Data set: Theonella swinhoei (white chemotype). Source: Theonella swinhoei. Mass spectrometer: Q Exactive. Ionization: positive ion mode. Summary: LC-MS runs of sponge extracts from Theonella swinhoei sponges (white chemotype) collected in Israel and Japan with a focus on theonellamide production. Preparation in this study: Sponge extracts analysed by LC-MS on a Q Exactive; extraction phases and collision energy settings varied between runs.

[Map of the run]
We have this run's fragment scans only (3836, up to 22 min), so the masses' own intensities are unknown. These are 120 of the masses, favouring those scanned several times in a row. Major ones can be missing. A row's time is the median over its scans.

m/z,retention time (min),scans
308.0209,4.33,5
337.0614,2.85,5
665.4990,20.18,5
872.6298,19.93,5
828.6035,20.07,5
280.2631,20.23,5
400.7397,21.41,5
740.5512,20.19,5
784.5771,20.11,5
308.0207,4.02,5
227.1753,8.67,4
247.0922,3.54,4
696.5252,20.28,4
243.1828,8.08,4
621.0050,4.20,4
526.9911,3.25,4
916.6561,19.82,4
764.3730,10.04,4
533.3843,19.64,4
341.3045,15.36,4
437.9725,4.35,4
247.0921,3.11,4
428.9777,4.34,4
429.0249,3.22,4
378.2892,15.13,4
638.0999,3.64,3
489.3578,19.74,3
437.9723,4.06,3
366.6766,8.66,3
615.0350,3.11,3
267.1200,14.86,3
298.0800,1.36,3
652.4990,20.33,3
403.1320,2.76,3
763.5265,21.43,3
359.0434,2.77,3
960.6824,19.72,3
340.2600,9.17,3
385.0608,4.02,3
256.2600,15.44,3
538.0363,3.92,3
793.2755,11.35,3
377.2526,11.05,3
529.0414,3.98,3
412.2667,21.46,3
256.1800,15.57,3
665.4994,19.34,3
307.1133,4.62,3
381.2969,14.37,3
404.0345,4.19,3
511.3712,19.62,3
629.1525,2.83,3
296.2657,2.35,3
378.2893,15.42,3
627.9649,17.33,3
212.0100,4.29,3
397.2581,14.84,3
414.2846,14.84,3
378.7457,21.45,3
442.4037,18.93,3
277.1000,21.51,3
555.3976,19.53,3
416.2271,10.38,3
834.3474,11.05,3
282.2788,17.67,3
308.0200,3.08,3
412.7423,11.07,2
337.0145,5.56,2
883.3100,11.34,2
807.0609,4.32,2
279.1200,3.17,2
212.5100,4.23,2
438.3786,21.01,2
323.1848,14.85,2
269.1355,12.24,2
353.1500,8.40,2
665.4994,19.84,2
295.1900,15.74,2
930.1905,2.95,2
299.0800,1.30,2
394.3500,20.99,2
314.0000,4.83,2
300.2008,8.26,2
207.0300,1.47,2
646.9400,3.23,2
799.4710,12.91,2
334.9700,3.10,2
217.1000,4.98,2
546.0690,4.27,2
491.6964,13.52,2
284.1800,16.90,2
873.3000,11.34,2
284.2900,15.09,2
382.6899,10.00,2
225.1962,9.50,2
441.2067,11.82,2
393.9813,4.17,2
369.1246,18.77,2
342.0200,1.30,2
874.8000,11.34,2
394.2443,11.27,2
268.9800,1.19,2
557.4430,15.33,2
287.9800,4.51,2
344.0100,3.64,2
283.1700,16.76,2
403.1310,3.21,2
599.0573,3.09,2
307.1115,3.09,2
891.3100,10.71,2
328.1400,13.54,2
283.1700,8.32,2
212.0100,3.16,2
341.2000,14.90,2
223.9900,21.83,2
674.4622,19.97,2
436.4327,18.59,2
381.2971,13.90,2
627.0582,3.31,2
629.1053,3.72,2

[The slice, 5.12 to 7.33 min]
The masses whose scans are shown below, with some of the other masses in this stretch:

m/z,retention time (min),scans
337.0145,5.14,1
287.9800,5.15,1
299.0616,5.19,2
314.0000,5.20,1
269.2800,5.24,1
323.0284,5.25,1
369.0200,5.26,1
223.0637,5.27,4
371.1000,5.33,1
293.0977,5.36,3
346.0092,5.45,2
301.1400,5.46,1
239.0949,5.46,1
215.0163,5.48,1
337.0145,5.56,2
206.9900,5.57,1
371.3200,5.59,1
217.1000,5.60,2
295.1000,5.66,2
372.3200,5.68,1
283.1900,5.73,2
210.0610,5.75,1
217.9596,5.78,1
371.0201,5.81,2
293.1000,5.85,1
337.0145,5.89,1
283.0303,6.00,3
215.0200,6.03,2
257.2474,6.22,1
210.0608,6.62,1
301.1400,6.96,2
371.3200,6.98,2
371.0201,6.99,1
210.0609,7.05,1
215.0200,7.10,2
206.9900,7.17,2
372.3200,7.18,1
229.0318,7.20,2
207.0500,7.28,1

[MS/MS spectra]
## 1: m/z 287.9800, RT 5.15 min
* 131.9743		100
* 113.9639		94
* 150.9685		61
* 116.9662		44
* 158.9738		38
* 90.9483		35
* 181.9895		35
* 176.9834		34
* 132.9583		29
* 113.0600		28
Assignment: Reads as inorganic or metal-containing ion.

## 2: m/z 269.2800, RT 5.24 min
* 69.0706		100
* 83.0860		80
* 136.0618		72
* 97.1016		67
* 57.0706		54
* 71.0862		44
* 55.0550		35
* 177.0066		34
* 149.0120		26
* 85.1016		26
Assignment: Small ions: 69.0706 C5H9+, 57.0706 C4H9+.

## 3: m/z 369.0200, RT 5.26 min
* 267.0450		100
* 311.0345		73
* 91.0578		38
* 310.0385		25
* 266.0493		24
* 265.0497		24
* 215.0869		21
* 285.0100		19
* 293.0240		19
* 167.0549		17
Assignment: Likely calcium adduct ion: CaC18H14O4Cl+.

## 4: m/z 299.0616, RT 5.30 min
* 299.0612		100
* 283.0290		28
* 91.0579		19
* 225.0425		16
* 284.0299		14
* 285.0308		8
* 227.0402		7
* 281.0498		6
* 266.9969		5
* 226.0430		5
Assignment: Not annotated.

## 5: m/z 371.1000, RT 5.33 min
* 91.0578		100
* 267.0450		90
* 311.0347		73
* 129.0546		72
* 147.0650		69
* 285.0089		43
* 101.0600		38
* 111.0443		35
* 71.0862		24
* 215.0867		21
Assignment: Reads as metal adduct ion.

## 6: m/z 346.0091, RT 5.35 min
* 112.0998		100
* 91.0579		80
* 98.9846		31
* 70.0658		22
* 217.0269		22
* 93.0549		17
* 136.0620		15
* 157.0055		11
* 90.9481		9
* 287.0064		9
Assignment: Small ions: 136.0620 C5H6N5+, 93.0549 C3H9O3+, 70.0658 C4H8N+. Possible markers: 136.0620 (protonated adenine), 70.0658 (proline immonium).

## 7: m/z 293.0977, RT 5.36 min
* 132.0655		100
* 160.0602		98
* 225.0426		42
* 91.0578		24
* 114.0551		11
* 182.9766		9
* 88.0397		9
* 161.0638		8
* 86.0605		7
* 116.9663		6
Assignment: [M+H]+ of C10H16N2O8, probably EDTA, O=C(O)CN(CCN(CC(=O)O)CC(=O)O)CC(=O)O.
Peaks:
- 86.0605: C4H8NO+
- 88.0397: C3H6NO2+
- 114.0551: C5H8NO2+
- 132.0655: C5H10NO3+
- 160.0602: C6H10NO4+
Structure candidates for C10H16N2O8 [M+H]+, most likely first:
- EDTA, O=C(O)CN(CCN(CC(=O)O)CC(=O)O)CC(=O)O 89%
- something else 11%

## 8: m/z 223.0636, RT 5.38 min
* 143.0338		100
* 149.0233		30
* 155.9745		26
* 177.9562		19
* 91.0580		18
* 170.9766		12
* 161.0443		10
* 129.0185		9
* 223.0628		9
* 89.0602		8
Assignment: Small ions: 89.0602 C4H9O2+.

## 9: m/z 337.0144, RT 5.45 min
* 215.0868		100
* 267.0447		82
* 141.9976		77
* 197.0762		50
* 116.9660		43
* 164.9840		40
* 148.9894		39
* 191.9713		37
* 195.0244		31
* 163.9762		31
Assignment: Reads as metal adduct ion.

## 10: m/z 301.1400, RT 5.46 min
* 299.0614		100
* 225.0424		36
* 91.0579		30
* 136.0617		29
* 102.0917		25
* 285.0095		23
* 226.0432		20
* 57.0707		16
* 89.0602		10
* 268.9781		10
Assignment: Reads as siloxane background ion.

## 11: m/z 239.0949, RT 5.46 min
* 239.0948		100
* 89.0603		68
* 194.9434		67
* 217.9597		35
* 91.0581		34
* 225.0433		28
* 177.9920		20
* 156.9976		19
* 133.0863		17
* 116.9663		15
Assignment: Small ions: 133.0863 C6H13O3+, 89.0603 C4H9O2+. Possible markers: 133.0863 (polyethylene glycol unit), 89.0603 (polyethylene glycol unit).

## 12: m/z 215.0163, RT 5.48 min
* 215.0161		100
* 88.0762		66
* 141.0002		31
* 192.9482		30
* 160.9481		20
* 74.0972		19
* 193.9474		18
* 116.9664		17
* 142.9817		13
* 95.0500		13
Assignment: Composition C6H8NaO7+; not identified further. Another ion of the same compound would help confirm this. Some main peaks are unassigned, so the spectrum may be mixed.

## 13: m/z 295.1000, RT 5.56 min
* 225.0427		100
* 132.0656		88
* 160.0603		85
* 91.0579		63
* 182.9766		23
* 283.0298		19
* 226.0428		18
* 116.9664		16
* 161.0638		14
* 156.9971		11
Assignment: Small ions: 132.0656 C5H10NO3+.

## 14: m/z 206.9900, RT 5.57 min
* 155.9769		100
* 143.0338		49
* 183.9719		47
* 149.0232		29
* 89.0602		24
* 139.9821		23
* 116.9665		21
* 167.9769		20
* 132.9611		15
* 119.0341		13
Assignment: Unknown.

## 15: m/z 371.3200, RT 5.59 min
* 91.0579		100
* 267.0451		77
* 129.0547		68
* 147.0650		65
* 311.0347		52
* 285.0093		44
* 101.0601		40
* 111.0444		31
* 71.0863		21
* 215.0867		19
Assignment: Small ions: 129.0547 C6H9O3+, 111.0444 C6H7O2+, 101.0601 C5H9O2+, 71.0863 C5H11+.

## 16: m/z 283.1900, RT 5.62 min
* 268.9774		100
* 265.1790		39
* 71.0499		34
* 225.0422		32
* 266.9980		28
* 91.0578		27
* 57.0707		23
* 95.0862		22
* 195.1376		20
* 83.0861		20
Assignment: C16H27O4+; most likely C16H26O4 as [M+H]+. No structure assigned.

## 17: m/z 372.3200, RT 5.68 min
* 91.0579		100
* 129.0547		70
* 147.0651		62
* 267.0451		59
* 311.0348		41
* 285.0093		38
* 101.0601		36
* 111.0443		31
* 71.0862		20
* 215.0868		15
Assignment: Small ions: 129.0547 C6H9O3+, 111.0443 C6H7O2+, 101.0601 C5H9O2+, 71.0862 C5H11+.

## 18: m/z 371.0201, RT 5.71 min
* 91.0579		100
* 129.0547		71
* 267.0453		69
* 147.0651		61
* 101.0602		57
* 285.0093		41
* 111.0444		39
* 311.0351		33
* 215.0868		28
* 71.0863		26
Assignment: Small ions: 129.0547 C6H9O3+, 111.0444 C6H7O2+, 101.0602 C5H9O2+, 71.0863 C5H11+.

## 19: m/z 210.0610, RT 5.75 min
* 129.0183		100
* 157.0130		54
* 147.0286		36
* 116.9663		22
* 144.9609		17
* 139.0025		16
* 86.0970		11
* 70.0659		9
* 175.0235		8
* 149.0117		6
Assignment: Tentatively Citric acid, O=C(O)CC(O)(CC(=O)O)C(=O)O (C6H8O7, [M+NH4]+).
Peaks:
- 129.0183: C5H5O4+
- 147.0286: C5H7O5+ loss of CH5NO2
- 157.0130: C6H5O5+ loss of 2 H2O + NH3
- 175.0235: C6H7O6+ loss of H2O + NH3
Structure candidates for C6H8O7 [M+NH4]+, most likely first:
- Citric acid, O=C(O)CC(O)(CC(=O)O)C(=O)O 59%
- 2-(dioxiran-3-ylmethyl)-2-hydroxybutanedioic acid, O=C(O)CC(O)(CC1OO1)C(=O)O 3%
- something else 38%

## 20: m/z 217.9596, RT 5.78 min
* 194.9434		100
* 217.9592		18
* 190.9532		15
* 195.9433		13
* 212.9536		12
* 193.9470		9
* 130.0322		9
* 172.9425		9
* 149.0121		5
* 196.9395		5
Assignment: Reads as inorganic or metal-containing ion.

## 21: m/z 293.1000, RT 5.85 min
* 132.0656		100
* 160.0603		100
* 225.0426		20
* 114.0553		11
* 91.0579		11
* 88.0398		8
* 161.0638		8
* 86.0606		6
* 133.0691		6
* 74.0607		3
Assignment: Small ions: 132.0656 C5H10NO3+, 114.0553 C5H8NO2+, 88.0398 C3H6NO2+, 86.0606 C4H8NO+.

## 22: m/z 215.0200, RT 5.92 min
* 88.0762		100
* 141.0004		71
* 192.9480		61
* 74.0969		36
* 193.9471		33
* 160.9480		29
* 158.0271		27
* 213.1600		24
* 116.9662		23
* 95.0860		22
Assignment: Unassigned.

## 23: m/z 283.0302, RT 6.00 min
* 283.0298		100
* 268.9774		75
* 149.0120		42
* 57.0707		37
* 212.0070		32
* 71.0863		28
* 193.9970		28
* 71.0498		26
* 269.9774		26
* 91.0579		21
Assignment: Small ions: 71.0863 C5H11+, 71.0498 C4H7O+.

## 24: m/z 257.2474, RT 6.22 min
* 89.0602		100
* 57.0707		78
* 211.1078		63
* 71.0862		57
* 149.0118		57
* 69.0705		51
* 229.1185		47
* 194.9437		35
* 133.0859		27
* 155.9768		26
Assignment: Composition C16H33O2+; not identified further.
Peaks:
- 57.0707: C4H9+
- 69.0705: C5H9+
- 71.0862: C5H11+

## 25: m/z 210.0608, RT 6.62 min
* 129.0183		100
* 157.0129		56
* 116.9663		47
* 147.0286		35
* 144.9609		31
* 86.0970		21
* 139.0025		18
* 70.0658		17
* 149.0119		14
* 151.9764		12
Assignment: Composition C6H12NO7+; not identified further.
Peaks:
- 129.0183: C5H5O4+
- 147.0286: C5H7O5+ loss of CH5NO2
- 157.0129: C6H5O5+ loss of 2 H2O + NH3

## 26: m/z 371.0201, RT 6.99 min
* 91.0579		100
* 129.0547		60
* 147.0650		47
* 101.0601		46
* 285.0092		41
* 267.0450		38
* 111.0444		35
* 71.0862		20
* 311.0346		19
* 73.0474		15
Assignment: Small ions: 129.0547 C6H9O3+, 111.0444 C6H7O2+, 101.0601 C5H9O2+, 71.0862 C5H11+.

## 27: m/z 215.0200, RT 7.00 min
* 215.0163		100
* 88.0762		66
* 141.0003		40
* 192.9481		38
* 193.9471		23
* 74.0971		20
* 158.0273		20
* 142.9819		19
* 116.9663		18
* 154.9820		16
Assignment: Not annotated.

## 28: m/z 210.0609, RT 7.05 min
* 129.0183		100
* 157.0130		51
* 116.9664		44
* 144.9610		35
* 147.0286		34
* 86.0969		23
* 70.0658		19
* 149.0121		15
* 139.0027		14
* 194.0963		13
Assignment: Composition C6H12NO7+; not identified further.
Peaks:
- 129.0183: C5H5O4+
- 147.0286: C5H7O5+ loss of CH5NO2
- 157.0130: C6H5O5+ loss of 2 H2O + NH3

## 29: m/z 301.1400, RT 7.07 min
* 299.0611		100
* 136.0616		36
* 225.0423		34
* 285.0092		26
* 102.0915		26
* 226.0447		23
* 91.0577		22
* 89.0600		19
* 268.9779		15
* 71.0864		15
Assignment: Reads as siloxane background ion.

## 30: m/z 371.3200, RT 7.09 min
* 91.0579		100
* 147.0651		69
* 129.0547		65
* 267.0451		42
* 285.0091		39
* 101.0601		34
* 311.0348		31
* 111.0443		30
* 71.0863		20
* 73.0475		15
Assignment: Small ions: 129.0547 C6H9O3+, 111.0443 C6H7O2+, 101.0601 C5H9O2+, 71.0863 C5H11+.

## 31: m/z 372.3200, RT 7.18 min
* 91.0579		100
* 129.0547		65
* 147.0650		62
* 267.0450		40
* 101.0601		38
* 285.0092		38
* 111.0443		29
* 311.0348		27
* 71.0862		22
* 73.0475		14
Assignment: Small ions: 129.0547 C6H9O3+, 111.0443 C6H7O2+, 101.0601 C5H9O2+, 71.0862 C5H11+.

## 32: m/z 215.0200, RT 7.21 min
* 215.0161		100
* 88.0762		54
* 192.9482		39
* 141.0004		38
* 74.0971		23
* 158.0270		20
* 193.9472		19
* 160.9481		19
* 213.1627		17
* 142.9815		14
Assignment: No annotation.

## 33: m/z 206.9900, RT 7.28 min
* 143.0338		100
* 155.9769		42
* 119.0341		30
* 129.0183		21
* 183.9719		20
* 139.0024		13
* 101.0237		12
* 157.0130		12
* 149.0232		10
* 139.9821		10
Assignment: Unknown.

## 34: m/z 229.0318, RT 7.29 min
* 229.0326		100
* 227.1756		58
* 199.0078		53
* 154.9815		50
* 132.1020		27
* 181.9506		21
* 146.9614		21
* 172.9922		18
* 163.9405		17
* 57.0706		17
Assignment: Tentative composition C7H10NaO7+. Another ion of the same compound would help confirm this. Some main peaks are unassigned, so the spectrum may be mixed.

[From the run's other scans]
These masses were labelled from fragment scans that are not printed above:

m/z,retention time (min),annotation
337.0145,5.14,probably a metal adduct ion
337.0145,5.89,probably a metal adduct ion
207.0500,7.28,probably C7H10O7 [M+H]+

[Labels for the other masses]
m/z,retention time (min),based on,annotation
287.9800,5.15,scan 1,probably an inorganic or metal-containing ion
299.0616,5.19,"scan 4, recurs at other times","no label (perhaps background, or a peak's tail)"
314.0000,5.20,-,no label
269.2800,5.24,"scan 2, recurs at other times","no label (perhaps background, or a peak's tail)"
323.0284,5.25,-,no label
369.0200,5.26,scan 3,probably a calcium adduct ion
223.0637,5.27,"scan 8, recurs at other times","no label (perhaps background, or a peak's tail)"
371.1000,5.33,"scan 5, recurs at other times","probably a metal adduct ion (perhaps background, or a peak's tail)"
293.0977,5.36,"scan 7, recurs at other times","likely EDTA, C10H16N2O8 [M+H]+, usually a lab contaminant (perhaps background, or a peak's tail)"
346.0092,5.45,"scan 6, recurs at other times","no label (perhaps background, or a peak's tail)"
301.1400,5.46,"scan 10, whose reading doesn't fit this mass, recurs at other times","no label (perhaps background, or a peak's tail)"
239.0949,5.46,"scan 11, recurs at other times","no label (perhaps background, or a peak's tail)"
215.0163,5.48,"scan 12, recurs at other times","probably C6H8NaO7+ (the spectrum may be mixed) (perhaps background, or a peak's tail)"
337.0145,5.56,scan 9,probably a metal adduct ion
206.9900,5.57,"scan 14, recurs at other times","no label (perhaps background, or a peak's tail)"
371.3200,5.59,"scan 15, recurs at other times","no label (perhaps background, or a peak's tail)"
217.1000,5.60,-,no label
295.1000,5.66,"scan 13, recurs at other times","no label (perhaps background, or a peak's tail)"
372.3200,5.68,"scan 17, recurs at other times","no label (perhaps background, or a peak's tail)"
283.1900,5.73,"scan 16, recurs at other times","probably C16H26O4 [M+H]+ (perhaps background, or a peak's tail)"
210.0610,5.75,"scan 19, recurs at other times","tentatively Citric acid, C6H8O7 [M+NH4]+ (perhaps background, or a peak's tail)"
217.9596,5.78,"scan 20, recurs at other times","probably an inorganic or metal-containing ion (perhaps background, or a peak's tail)"
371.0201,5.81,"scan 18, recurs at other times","no label (perhaps background, or a peak's tail)"
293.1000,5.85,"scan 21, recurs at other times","no label (perhaps background, or a peak's tail)"
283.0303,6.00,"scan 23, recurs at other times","no label (perhaps background, or a peak's tail)"
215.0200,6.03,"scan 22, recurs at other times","no label (perhaps background, or a peak's tail)"
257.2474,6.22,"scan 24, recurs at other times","C16H33O2+ (perhaps background, or a peak's tail)"
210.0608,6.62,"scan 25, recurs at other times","C6H12NO7+ (perhaps background, or a peak's tail)"
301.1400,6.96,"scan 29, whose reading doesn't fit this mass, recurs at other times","no label (perhaps background, or a peak's tail)"
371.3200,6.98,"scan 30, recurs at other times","no label (perhaps background, or a peak's tail)"
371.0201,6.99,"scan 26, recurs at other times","no label (perhaps background, or a peak's tail)"
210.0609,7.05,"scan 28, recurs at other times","C6H12NO7+ (perhaps background, or a peak's tail)"
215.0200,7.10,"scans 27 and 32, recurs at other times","no label (perhaps background, or a peak's tail)"
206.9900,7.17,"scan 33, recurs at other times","no label (perhaps background, or a peak's tail)"
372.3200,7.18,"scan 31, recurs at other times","no label (perhaps background, or a peak's tail)"
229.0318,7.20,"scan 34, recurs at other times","tentatively C7H10NaO7+ (the spectrum may be mixed) (perhaps background, or a peak's tail)"